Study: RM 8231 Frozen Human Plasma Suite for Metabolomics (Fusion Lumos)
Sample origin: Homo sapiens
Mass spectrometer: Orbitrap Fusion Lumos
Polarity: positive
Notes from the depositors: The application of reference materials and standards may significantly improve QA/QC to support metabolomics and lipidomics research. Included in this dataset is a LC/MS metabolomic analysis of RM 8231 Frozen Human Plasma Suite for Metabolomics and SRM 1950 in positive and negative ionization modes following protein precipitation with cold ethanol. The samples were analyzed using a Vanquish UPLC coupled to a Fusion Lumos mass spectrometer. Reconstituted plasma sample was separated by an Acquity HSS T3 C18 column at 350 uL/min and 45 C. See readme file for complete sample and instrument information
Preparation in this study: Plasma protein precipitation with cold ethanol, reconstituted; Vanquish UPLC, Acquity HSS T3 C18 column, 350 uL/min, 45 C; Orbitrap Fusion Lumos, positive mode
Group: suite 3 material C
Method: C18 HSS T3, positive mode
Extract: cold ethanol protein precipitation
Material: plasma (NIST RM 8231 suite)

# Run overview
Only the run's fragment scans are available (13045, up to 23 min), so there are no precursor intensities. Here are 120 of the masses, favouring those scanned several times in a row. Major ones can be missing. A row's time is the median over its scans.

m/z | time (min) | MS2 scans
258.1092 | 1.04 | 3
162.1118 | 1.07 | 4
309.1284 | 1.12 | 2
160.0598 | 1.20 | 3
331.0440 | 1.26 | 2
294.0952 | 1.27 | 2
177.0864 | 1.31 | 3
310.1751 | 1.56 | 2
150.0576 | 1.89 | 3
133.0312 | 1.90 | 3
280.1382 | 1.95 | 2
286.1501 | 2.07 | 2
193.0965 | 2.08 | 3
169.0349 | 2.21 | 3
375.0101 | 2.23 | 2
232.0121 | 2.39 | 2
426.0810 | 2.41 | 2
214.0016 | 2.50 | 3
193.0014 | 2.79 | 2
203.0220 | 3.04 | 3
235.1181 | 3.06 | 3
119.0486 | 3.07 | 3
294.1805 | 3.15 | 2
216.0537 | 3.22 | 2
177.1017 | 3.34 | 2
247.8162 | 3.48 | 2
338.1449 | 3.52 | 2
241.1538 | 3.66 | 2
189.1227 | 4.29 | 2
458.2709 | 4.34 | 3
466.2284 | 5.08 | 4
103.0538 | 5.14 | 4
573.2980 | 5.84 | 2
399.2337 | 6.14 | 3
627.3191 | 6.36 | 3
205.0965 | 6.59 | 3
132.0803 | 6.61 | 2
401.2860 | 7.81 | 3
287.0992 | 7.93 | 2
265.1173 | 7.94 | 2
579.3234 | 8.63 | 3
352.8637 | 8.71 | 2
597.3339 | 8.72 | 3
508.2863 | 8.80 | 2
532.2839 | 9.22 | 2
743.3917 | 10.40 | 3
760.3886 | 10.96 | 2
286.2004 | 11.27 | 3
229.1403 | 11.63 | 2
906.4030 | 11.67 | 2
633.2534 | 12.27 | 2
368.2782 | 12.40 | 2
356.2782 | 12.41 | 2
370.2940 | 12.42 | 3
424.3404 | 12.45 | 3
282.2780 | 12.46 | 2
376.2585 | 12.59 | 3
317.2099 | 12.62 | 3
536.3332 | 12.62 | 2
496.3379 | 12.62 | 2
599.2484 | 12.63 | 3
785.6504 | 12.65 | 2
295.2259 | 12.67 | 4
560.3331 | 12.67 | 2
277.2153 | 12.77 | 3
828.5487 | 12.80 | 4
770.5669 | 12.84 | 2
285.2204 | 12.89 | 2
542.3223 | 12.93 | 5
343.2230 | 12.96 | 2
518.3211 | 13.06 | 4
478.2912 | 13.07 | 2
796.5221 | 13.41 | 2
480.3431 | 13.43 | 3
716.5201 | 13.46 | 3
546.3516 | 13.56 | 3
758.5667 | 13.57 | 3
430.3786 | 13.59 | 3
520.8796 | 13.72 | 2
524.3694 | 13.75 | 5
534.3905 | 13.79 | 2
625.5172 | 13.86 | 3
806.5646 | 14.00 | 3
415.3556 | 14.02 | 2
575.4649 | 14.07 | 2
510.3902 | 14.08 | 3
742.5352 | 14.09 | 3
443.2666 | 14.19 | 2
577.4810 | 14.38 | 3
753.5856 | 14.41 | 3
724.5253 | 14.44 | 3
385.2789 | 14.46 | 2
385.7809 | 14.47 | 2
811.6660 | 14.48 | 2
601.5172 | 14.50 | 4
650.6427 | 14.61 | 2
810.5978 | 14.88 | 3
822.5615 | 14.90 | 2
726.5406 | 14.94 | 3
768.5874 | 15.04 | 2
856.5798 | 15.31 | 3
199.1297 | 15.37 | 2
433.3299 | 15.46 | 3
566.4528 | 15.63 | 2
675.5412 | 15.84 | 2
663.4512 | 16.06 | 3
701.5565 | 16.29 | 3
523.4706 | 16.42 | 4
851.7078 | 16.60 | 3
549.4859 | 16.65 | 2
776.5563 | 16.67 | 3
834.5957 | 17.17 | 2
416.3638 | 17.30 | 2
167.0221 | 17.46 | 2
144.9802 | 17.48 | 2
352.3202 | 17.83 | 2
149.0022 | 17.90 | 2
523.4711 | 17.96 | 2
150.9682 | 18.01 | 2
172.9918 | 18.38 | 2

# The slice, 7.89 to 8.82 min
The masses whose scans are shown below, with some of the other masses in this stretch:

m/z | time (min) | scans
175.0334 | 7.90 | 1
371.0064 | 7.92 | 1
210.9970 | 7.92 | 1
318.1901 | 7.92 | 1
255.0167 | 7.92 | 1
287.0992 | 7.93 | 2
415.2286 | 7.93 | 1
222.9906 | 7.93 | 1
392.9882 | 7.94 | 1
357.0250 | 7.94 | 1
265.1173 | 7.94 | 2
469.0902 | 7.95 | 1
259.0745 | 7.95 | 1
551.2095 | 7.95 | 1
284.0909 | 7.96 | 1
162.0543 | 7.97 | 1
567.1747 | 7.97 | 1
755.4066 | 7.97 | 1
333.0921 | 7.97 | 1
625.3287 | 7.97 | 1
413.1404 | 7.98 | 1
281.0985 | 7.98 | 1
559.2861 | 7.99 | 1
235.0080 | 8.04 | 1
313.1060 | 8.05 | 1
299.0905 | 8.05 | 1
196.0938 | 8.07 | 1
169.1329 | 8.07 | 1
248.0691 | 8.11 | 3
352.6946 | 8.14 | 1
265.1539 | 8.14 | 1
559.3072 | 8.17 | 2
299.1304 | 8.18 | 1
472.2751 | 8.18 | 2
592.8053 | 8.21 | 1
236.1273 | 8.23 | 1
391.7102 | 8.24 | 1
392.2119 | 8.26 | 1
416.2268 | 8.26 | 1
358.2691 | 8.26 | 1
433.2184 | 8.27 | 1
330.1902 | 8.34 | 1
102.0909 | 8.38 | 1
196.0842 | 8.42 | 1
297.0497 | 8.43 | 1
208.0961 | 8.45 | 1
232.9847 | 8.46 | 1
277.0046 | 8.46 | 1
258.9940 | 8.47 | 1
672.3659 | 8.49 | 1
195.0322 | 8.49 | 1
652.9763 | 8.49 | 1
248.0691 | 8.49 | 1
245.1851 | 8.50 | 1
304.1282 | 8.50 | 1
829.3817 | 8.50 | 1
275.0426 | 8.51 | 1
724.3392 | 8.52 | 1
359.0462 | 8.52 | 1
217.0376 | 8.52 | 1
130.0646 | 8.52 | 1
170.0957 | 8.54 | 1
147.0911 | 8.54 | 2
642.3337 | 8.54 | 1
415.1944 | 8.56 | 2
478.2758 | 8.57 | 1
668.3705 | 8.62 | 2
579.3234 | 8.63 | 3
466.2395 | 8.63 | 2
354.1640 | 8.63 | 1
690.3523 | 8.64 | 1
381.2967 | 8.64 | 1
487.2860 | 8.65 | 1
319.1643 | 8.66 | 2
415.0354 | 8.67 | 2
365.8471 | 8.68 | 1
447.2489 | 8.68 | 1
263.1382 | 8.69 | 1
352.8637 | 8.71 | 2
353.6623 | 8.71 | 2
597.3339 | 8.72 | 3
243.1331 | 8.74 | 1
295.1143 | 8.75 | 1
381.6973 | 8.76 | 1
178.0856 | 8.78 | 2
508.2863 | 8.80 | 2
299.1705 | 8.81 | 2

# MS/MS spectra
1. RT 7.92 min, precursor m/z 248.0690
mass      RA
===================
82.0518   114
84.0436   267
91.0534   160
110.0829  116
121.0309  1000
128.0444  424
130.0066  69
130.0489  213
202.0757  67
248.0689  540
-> Tentative: tinidazole (C8H13N3O4S, [M+H]+), c1(C)ncc([N+](=O)[O-])n1CCS(=O)(=O)CC, or a close isomer.
Fragment ions: 121.0309 C4H9O2S+ loss of C4H5N3O2; 128.0444 C4H6N3O2+ loss of C4H8O2S; 248.0689 C8H14N3O4S+ (precursor)

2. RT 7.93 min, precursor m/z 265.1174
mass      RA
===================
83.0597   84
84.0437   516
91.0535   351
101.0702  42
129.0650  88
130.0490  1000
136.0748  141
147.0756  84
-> [M+H]+ of Phenylacetylglutamine (C13H16N2O4); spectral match. NC(=O)CCC(NC(=O)Cc1ccccc1)C(=O)O Stereochemistry is not determined.
Fragment ions: 83.0597 C4H7N2+ loss of C9H10O4; 84.0437 C4H6NO+ loss of C9H11NO3; 91.0535 C7H7+ benzyl/tropylium; 101.0702 C4H9N2O+ loss of C9H8O3; 129.0650 C5H9N2O2+ loss of C8H8O2; 130.0490 C5H8NO3+ loss of C8H9NO; 136.0748 C8H10NO+ loss of C5H7NO3; 147.0756 C5H11N2O3+ loss of C8H6O

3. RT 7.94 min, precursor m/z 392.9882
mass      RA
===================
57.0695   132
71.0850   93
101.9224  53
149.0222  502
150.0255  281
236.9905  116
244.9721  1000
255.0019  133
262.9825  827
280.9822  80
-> Fragments with one fitting formula: 71.0850 C5H11+, 57.0695 C4H9+.

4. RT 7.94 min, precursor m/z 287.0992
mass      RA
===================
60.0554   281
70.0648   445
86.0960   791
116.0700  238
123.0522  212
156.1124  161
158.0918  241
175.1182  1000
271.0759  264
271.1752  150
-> Appears at about the same time as scan 2, and together they fit one molecule, C13H16N2O4, as [M+H]+ there and [M+Na]+ here. The ion is then C13H16N2NaO4+.

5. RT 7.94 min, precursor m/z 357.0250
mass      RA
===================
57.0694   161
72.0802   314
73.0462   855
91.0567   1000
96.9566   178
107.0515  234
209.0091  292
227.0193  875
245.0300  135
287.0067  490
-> Fragments with one fitting formula: 72.0802 C4H10N+, 57.0694 C4H9+.

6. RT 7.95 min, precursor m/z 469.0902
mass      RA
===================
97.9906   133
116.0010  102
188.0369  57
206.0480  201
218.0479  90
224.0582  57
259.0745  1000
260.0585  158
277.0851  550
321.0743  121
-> Unknown.

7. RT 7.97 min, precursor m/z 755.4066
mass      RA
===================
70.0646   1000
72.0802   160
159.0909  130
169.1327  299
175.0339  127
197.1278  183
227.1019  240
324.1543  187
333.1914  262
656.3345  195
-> Likely formula C37H54N8O9 ([M+H]+, ion C37H55N8O9+). (p = 0.97). Likely class: Polypeptides.
Fragment ions: 70.0646 C4H8N+; 72.0802 C4H10N+; 159.0909 C10H11N2+; 169.1327 C9H17N2O+; 175.0339 C5H7N2O5+; 197.1278 C10H17N2O2+; 333.1914 C19H27NO4+•; 656.3345 C32H46N7O8+ loss of C5H9NO

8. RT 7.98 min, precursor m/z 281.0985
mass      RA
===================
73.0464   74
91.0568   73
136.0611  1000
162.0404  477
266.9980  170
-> Likely formula C10H12N6O4 ([M+H]+, ion C10H13N6O4+). (p = 0.99).
Fragment ions: 136.0611 C5H6N5+ loss of C5H7NO4; 162.0404 C6H4N5O+ loss of C4H9NO3
Structure candidates for C10H12N6O4 [M+H]+, most likely first: 3-hydroxy-2-(7H-purin-6-ylcarbamoylamino)butanoic acid, CC(O)C(NC(=O)Nc1ncnc2nc[nH]c12)C(=O)O 0.48; not listed 0.52

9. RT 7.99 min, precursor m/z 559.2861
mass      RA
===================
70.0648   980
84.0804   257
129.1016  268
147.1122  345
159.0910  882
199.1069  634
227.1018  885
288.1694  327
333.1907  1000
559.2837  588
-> Likely formula C27H38N6O7 ([M+H]+, ion C27H39N6O7+). (p = 1.00).
Fragment ions: 70.0648 C4H8N+; 84.0804 C5H10N+; 129.1016 C6H13N2O+; 147.1122 C6H15N2O2+; 159.0910 C10H11N2+; 199.1069 C9H15N2O3+; 288.1694 C16H22N3O2+; 333.1907 C17H25N4O3+; 559.2837 C27H39N6O7+ (precursor)
Structure candidates for C27H38N6O7 [M+H]+, most likely first: NCCCCC(NC(=O)C(Cc1c[nH]c2ccccc12)NC(=O)C(CCC(=O)O)NC(=O)C1CCCN1)C(=O)O (in silico) 0.15; not listed 0.85

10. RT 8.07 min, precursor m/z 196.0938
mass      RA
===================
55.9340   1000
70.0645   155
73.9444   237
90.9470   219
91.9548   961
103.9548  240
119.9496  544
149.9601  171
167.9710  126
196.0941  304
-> Best ion formula, uncertain: C8H15NNaO3+. This ion alone may not settle the call. Much of the strong signal is not assigned to this ion.

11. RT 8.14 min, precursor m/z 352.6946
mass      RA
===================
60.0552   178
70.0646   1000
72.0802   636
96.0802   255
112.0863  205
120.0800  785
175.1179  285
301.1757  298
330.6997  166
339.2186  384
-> Fragments with one fitting formula: 120.0800 C8H10N+, 112.0863 C5H10N3+, 96.0802 C6H10N+, 72.0802 C4H10N+, 70.0646 C4H8N+.

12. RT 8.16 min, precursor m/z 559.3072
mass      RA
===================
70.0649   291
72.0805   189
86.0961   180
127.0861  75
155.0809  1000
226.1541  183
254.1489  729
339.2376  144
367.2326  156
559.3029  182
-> Likely formula C24H42N6O9 ([M+H]+, ion C24H43N6O9+). (p = 0.95). Likely class: Polypeptides.
Fragment ions: 70.0649 C4H8N+; 72.0805 C4H10N+; 86.0961 C5H12N+; 127.0861 C6H11N2O+; 155.0809 C7H11N2O2+; 226.1541 C11H20N3O2+; 254.1489 C12H20N3O3+; 339.2376 C17H31N4O3+; 559.3029 C24H43N6O9+ (precursor)
Structure candidates for C24H42N6O9 [M+H]+, most likely first: CC(C)CC(NC(=O)C(NC(=O)CNC(=O)C1CCCN1)C(C)C)C(=O)NC(CO)C(=O)NC(CO)C(=O)O 0.23; CCC(C)C(NC(=O)C(NC(=O)CNC(=O)C1CCCN1)C(C)C)C(=O)NC(CO)C(=O)NC(CO)C(=O)O (in silico) 0.04; not listed 0.73

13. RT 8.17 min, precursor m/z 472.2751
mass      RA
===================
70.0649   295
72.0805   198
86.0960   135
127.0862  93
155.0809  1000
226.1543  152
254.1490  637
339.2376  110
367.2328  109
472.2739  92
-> Likely formula C21H37N5O7 ([M+H]+, ion C21H38N5O7+). (p = 0.99). Likely class: Polypeptides.
Fragment ions: 70.0649 C4H8N+; 72.0805 C4H10N+; 86.0960 C5H12N+; 127.0862 C6H11N2O+; 155.0809 C7H11N2O2+; 226.1543 C11H20N3O2+; 254.1490 C12H20N3O3+; 339.2376 C17H31N4O3+ loss of C4H7NO4; 472.2739 C21H38N5O7+ (precursor)
Structure candidates for C21H37N5O7 [M+H]+, most likely first: CCC(C)C(NC(=O)C(NC(=O)CNC(=O)C1CCCN1)C(C)C)C(=O)NC(CO)C(=O)O (in silico) 0.10; CC(C)CC(NC(=O)C(NC(=O)CNC(=O)C1CCCN1)C(C)C)C(=O)NC(CO)C(=O)O (in silico) 0.04; not listed 0.86

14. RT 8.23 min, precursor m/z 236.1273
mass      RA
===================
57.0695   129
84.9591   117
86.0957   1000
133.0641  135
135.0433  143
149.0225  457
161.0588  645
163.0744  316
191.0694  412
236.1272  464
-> Likely formula C13H17NO3 ([M+H]+, ion C13H18NO3+). (p = 0.99).
Fragment ions: 57.0695 C4H9+ loss of C9H9NO3; 86.0957 C5H12N+ loss of C8H6O3; 133.0641 C9H9O+ loss of C4H9NO2; 135.0433 C8H7O2+ loss of C5H11NO; 149.0225 C8H5O3+ loss of C5H13N; 161.0588 C10H9O2+ loss of C3H9NO; 163.0744 C10H11O2+ loss of C3H7NO; 191.0694 C11H11O3+ loss of C2H7N; 236.1272 C13H18NO3+ (precursor)
Structure candidates for C13H17NO3 [M+H]+, most likely first: Dibutylone, CCC(C(=O)c1ccc2c(c1)OCO2)N(C)C 0.49; Eutylone, CCNC(CC)C(=O)c1ccc2c(c1)OCO2 0.12; not listed 0.39

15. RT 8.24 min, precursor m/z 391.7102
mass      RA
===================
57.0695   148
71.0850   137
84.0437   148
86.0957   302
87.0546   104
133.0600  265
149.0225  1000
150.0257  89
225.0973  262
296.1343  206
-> Fragments with one fitting formula: 87.0546 C3H7N2O+, 86.0957 C5H12N+, 84.0437 C4H6NO+, 71.0850 C5H11+, 57.0695 C4H9+.

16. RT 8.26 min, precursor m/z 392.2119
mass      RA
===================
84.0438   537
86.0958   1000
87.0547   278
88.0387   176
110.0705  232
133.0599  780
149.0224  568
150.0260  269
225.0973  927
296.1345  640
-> Fragments with one fitting formula: 110.0705 C5H8N3+, 88.0387 C3H6NO2+, 87.0547 C3H7N2O+, 86.0958 C5H12N+, 84.0438 C4H6NO+.

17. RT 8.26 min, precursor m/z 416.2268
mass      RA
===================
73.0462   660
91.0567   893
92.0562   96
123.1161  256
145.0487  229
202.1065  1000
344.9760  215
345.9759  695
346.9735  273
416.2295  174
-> Fragments with one fitting formula: 145.0487 C6H9O4+, 123.1161 C9H15+.

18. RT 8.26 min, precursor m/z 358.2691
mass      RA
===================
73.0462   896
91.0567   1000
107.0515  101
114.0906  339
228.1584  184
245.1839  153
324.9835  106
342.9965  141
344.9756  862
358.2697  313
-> Fragments with one fitting formula: 114.0906 C6H12NO+.

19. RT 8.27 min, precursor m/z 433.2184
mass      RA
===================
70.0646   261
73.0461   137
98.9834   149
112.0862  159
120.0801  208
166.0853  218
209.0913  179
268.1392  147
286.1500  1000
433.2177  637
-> Best ion formula, uncertain: C20H29N6O5+. The call may need more than this one scan. (p = 0.69).
Fragment ions: 70.0646 C4H8N+; 112.0862 C5H10N3+; 120.0801 C8H10N+; 166.0853 C9H12NO2+; 209.0913 C10H13N2O3+; 268.1392 C11H18N5O3+ loss of C9H11NO2; 286.1500 C11H20N5O4+ loss of C9H9NO; 433.2177 C20H29N6O5+ (precursor)

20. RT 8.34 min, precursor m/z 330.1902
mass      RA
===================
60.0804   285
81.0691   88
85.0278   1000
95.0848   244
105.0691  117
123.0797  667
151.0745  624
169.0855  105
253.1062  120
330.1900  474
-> acylcarnitine; CAR 9:2;O2; C16H27NO6; [M+H]+. Only the carbons, unsaturation and extra oxygens of the chain are known.
Fragment ions: 60.0804 C3H10N+; 81.0691 C6H9+; 85.0278 C4H5O2+; 95.0848 C7H11+; 105.0691 C8H9+; 123.0797 C8H11O+; 151.0745 C9H11O2+ loss of C7H17NO4; 169.0855 C9H13O3+ loss of C7H15NO3; 253.1062 C13H17O5+; 330.1900 C16H28NO6+ (precursor)

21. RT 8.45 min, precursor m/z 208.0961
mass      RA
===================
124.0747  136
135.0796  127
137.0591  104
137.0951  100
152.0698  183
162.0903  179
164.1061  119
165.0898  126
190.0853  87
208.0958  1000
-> Ion formula C11H14NO3+; adduct and structure open. (p = 0.99).
Fragment ions: 124.0747 C7H10NO+ loss of C4H4O2; 135.0796 C9H11O+ loss of C2H3NO2; 137.0591 C8H9O2+ loss of C3H5NO; 137.0951 C9H13O+ loss of C2HNO2; 152.0698 C8H10NO2+ loss of C3H4O; 162.0903 C10H12NO+ loss of CH2O2; 164.1061 C10H14NO+ loss of CO2; 165.0898 C10H13O2+ loss of HNCO; 190.0853 C11H12NO2+ loss of H2O; 208.0958 C11H14NO3+ (precursor)

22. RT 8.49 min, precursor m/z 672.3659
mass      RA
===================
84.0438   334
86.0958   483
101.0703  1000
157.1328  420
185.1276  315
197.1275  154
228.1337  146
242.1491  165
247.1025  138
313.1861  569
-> Likely formula C28H49N9O10 ([M+H]+, ion C28H50N9O10+). (p = 0.99). Likely class: Carboxylic acids and derivatives.
Fragment ions: 84.0438 C4H6NO+; 86.0958 C5H12N+; 101.0703 C4H9N2O+; 157.1328 C8H17N2O+; 185.1276 C9H17N2O2+; 197.1275 C10H17N2O2+; 228.1337 C10H18N3O3+; 242.1491 C11H20N3O3+; 313.1861 C15H21N8+

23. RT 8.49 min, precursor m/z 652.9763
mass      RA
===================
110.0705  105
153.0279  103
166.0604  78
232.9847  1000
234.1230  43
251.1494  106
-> Likely inorganic or metal-containing ion. (p = 0.80)

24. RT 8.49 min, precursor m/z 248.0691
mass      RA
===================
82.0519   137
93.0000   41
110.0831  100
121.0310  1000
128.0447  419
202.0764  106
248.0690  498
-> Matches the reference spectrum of tinidazole. Formula C8H13N3O4S, ion [M+H]+, structure CCS(=O)(=O)CCn1c([N+](=O)[O-])cnc1C. Stereochemistry is not determined. Class: Azoles.
Fragment ions: 93.0000 C2H5O2S+ loss of C6H9N3O2; 121.0310 C4H9O2S+ loss of C4H5N3O2; 128.0447 C4H6N3O2+ loss of C4H8O2S; 248.0690 C8H14N3O4S+ (precursor)

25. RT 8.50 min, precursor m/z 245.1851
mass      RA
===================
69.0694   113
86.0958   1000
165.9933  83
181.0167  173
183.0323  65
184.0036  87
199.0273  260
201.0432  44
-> Likely formula C12H24N2O3 ([M+H]+, ion C12H25N2O3+). (p = 0.95). Likely class: Carboxylic acids and derivatives.
Fragment ions: 69.0694 C5H9+ loss of C7H16N2O3; 86.0958 C5H12N+ loss of C7H13NO3
Structure candidates for C12H24N2O3 [M+H]+, most likely first: Leucylleucine, CC(C)CC(N)C(=O)NC(CC(C)C)C(=O)O 0.21; H-Leu-Ile-OH, CCC(C)C(NC(=O)C(N)CC(C)C)C(=O)O 0.07; Isoleucylisoleucine, CCC(C)C(N)C(=O)NC(C(=O)O)C(C)CC 0.05; H-Ile-Leu-OH, CCC(C)C(N)C(=O)NC(CC(C)C)C(=O)O 0.04; not listed 0.63

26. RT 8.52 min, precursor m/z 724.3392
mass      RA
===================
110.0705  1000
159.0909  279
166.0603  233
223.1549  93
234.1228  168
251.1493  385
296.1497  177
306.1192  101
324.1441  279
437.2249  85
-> Likely formula C34H45N9O9 ([M+H]+, ion C34H46N9O9+). (p = 0.94).
Fragment ions: 110.0705 C5H8N3+; 159.0909 C10H11N2+; 166.0603 C7H8N3O2+; 234.1228 C12H16N3O2+; 251.1493 C12H19N4O2+; 296.1497 C18H20N2O2+•; 306.1192 C14H12N9+; 324.1441 C17H18N5O2+; 437.2249 C22H33N2O7+

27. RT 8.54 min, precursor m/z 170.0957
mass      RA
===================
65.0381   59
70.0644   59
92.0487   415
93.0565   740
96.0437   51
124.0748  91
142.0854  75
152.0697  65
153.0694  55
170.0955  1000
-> Ion formula C12H12N+; adduct and structure open. A better scan would help confirm this. (p = 0.98).
Fragment ions: 65.0381 C5H5+ loss of C7H7N; 70.0644 C4H8N+ loss of C8H4; 92.0487 C6H6N+ loss of C6H6; 93.0565 C6H7N+•; 153.0694 C12H9+ loss of NH3; 170.0955 C12H12N+ (precursor)

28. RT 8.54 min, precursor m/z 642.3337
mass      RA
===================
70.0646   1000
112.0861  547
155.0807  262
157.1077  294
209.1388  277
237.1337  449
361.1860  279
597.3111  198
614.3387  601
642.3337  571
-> Likely formula C30H43N9O7 ([M+H]+, ion C30H44N9O7+). (p = 0.97). Likely class: Carboxylic acids and derivatives.
Fragment ions: 70.0646 C4H8N+; 112.0861 C5H10N3+; 155.0807 C7H11N2O2+; 157.1077 C6H13N4O+; 209.1388 C10H17N4O+; 237.1337 C11H17N4O2+; 361.1860 C19H21N8+; 597.3111 C29H41N8O6+ loss of CH3NO; 614.3387 C29H44N9O6+ loss of CO; 642.3337 C30H44N9O7+ (precursor)

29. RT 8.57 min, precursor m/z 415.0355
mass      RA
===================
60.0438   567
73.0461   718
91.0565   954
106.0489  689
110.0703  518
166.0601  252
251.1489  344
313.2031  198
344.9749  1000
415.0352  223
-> Fragments with one fitting formula: 110.0703 C5H8N3+, 106.0489 C3H8NO3+, 60.0438 C2H6NO+.

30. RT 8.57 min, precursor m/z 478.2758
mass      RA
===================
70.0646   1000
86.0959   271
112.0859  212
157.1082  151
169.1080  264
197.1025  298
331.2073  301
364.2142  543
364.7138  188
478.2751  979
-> Likely formula C22H35N7O5 ([M+H]+, ion C22H36N7O5+). (p = 0.96). Likely class: Polypeptides.
Fragment ions: 70.0646 C4H8N+; 86.0959 C5H12N+; 112.0859 C5H10N3+; 157.1082 C6H13N4O+; 169.1080 C7H13N4O+; 197.1025 C8H13N4O2+; 331.2073 C13H27N6O4+ loss of C9H9NO; 478.2751 C22H36N7O5+ (precursor)
Structure candidates for C22H35N7O5 [M+H]+, most likely first: CC(C)C(NC(=O)CNC(=O)C(N)CCCNC(=N)N)C(=O)NC(Cc1ccccc1)C(=O)O (in silico) 0.19; not listed 0.81

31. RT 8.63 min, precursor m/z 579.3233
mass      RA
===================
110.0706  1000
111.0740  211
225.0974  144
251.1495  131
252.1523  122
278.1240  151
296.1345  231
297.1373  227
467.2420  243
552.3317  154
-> Likely formula C26H42N8O7 ([M+H]+, ion C26H43N8O7+). (p = 0.87). Likely class: Carboxylic acids and derivatives. A better scan would help confirm this.
Fragment ions: 110.0706 C5H8N3+; 225.0974 C9H13N4O3+; 251.1495 C12H19N4O2+; 278.1240 C14H18N2O4+•; 296.1345 C14H20N2O5+•

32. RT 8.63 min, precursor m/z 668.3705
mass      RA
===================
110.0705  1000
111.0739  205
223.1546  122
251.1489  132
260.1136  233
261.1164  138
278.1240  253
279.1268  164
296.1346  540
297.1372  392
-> Likely formula C29H49N9O9 ([M+H]+, ion C29H50N9O9+). A better scan would help confirm this. (p = 0.89).
Fragment ions: 110.0705 C5H8N3+; 223.1546 C11H19N4O+; 251.1489 C12H19N4O2+; 260.1136 C14H16N2O3+•; 261.1164 C7H15N7O4+•; 278.1240 C14H18N2O4+•; 296.1346 C13H14N9+; 297.1372 C21H17N2+

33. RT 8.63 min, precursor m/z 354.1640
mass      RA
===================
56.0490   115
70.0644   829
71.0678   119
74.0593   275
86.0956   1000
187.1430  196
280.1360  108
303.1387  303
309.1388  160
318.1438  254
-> Fragments with one fitting formula: 86.0956 C5H12N+, 74.0593 C3H8NO+, 70.0644 C4H8N+, 56.0490 C3H6N+.

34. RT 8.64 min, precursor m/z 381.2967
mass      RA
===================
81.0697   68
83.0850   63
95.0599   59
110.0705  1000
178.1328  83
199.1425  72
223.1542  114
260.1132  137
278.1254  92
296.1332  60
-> Probably MG 18:0, C21H42O4, as [M+Na]+. This ion alone may not settle the call. (p = 0.79).
Fragment ions: 81.0697 C6H9+; 83.0850 C6H11+

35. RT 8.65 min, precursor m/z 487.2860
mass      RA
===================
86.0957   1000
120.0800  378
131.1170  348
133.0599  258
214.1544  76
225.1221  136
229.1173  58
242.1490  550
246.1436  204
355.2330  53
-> Likely formula C21H38N6O7 ([M+H]+, ion C21H39N6O7+). (p = 0.98).
Fragment ions: 86.0957 C5H12N+; 120.0800 C8H10N+; 131.1170 C6H15N2O+; 133.0599 C4H9N2O3+; 214.1544 C10H20N3O2+; 225.1221 C11H17N2O3+; 242.1490 C11H20N3O3+; 246.1436 C10H20N3O4+

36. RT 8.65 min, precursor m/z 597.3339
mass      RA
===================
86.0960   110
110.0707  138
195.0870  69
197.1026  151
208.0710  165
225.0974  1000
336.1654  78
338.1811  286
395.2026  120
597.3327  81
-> Likely formula C26H44N8O8 ([M+H]+, ion C26H45N8O8+). (p = 0.92). Likely class: Polypeptides.
Fragment ions: 86.0960 C5H12N+; 110.0707 C5H8N3+; 195.0870 C8H11N4O2+; 197.1026 C8H13N4O2+; 208.0710 C9H10N3O3+; 225.0974 C9H13N4O3+; 597.3327 C26H45N8O8+ (precursor)

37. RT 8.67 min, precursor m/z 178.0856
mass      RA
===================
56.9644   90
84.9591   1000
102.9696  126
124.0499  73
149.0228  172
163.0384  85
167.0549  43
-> Ion formula C10H12NO2+; adduct and structure open. A better scan would help confirm this. Much of the strong signal is not assigned to this ion.

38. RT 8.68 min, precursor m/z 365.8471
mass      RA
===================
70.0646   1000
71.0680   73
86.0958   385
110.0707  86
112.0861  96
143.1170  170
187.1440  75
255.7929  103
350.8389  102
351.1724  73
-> Fragments with one fitting formula: 143.1170 C7H15N2O+, 112.0861 C5H10N3+, 110.0707 C5H8N3+, 86.0958 C5H12N+, 70.0646 C4H8N+.

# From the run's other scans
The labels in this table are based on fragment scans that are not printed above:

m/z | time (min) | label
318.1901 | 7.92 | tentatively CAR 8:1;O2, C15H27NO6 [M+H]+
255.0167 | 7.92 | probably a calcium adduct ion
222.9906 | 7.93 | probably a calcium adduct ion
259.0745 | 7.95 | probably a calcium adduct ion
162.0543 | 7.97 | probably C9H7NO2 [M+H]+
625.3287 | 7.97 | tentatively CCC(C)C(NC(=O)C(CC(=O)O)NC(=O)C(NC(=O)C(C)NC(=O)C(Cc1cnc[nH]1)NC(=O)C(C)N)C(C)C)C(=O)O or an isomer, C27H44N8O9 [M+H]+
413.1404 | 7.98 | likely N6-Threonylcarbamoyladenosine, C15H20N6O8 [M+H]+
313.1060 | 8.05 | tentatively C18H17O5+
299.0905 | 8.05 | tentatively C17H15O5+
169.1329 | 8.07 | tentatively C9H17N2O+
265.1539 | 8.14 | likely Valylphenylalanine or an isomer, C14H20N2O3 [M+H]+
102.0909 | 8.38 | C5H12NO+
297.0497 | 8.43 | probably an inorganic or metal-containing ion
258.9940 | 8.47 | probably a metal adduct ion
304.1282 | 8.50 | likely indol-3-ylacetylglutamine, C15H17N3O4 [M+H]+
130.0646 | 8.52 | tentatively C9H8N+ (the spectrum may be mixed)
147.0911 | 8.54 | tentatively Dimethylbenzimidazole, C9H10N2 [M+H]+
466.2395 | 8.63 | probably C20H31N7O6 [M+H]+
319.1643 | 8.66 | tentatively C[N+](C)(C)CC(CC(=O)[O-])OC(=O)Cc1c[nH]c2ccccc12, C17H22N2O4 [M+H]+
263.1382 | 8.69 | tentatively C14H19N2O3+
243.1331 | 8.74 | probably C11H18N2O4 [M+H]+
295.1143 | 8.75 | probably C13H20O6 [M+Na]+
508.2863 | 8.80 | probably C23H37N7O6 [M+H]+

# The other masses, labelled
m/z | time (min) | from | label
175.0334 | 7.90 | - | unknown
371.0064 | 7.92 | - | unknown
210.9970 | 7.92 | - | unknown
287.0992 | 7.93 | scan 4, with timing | probably [M+Na]+ of the molecule that gives 265.1173 (putatively Phenylacetylglutamine)
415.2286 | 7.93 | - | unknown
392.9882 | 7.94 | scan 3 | unknown
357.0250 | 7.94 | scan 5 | unknown
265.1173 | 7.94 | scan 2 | putatively Phenylacetylglutamine, C13H16N2O4 [M+H]+
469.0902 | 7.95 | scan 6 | unknown
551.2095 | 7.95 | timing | probably [2M+Na]+ of the molecule that gives 265.1173 (putatively Phenylacetylglutamine)
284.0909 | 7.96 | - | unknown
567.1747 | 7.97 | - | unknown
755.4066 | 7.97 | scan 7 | probably C37H54N8O9 [M+H]+
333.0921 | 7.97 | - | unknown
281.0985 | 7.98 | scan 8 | probably C10H12N6O4 [M+H]+
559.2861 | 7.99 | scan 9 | probably C27H38N6O7 [M+H]+
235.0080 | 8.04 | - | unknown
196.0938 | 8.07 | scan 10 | tentatively C8H15NNaO3+ (the spectrum may be mixed)
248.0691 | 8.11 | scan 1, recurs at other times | tentatively tinidazole or an isomer, C8H13N3O4S [M+H]+ (perhaps background, or a peak's tail)
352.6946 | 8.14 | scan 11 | unknown
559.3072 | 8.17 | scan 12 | probably C24H42N6O9 [M+H]+
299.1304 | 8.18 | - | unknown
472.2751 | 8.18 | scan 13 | probably C21H37N5O7 [M+H]+
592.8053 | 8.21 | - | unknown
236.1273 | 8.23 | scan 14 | probably C13H17NO3 [M+H]+
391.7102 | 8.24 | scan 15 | unknown
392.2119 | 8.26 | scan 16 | unknown
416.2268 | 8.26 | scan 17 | unknown
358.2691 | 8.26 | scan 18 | unknown
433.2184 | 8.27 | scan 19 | tentatively C20H29N6O5+
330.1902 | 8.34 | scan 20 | CAR 9:2;O2, C16H27NO6 [M+H]+
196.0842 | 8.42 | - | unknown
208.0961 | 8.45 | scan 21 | C11H14NO3+
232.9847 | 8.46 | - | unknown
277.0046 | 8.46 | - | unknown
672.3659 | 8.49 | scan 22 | probably C28H49N9O10 [M+H]+
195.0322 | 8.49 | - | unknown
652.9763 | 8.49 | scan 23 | probably an inorganic or metal-containing ion
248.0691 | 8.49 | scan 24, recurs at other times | putatively tinidazole, C8H13N3O4S [M+H]+ (perhaps background, or a peak's tail)
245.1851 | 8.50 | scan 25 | probably C12H24N2O3 [M+H]+
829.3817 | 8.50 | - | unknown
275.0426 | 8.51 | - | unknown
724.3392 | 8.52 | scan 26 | probably C34H45N9O9 [M+H]+
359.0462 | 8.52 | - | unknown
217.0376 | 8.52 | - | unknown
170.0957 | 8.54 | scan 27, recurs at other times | probably C12H12N+ (perhaps background, or a peak's tail)
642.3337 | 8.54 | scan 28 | probably C30H43N9O7 [M+H]+
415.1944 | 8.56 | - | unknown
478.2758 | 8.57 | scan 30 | probably C22H35N7O5 [M+H]+
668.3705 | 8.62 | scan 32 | probably C29H49N9O9 [M+H]+
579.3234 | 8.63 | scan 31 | probably C26H42N8O7 [M+H]+
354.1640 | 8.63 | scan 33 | unknown
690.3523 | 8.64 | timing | probably [M+Na]+ of the molecule that gives 668.3705 (C29H49N9O9)
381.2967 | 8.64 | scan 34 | likely MG 18:0, C21H42O4 [M+Na]+
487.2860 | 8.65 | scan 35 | probably C21H38N6O7 [M+H]+
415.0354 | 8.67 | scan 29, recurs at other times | unknown (perhaps background, or a peak's tail)
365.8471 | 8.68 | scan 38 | unknown
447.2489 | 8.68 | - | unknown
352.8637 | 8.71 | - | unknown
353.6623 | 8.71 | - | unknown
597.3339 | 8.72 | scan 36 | probably C26H44N8O8 [M+H]+
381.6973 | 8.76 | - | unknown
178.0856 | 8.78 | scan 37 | probably C10H12NO2+ (the spectrum may be mixed)
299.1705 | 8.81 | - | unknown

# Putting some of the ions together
- At 7.94 min, 3 masses probably come from one molecule, putatively Phenylacetylglutamine (C13H16N2O4): 265.1173 [M+H]+, 287.0992 [M+Na]+ and 551.2095 [2M+Na]+.
- At 8.62 min, 2 masses probably come from one molecule, C29H49N9O9: 668.3705 [M+H]+ and 690.3523 [M+Na]+.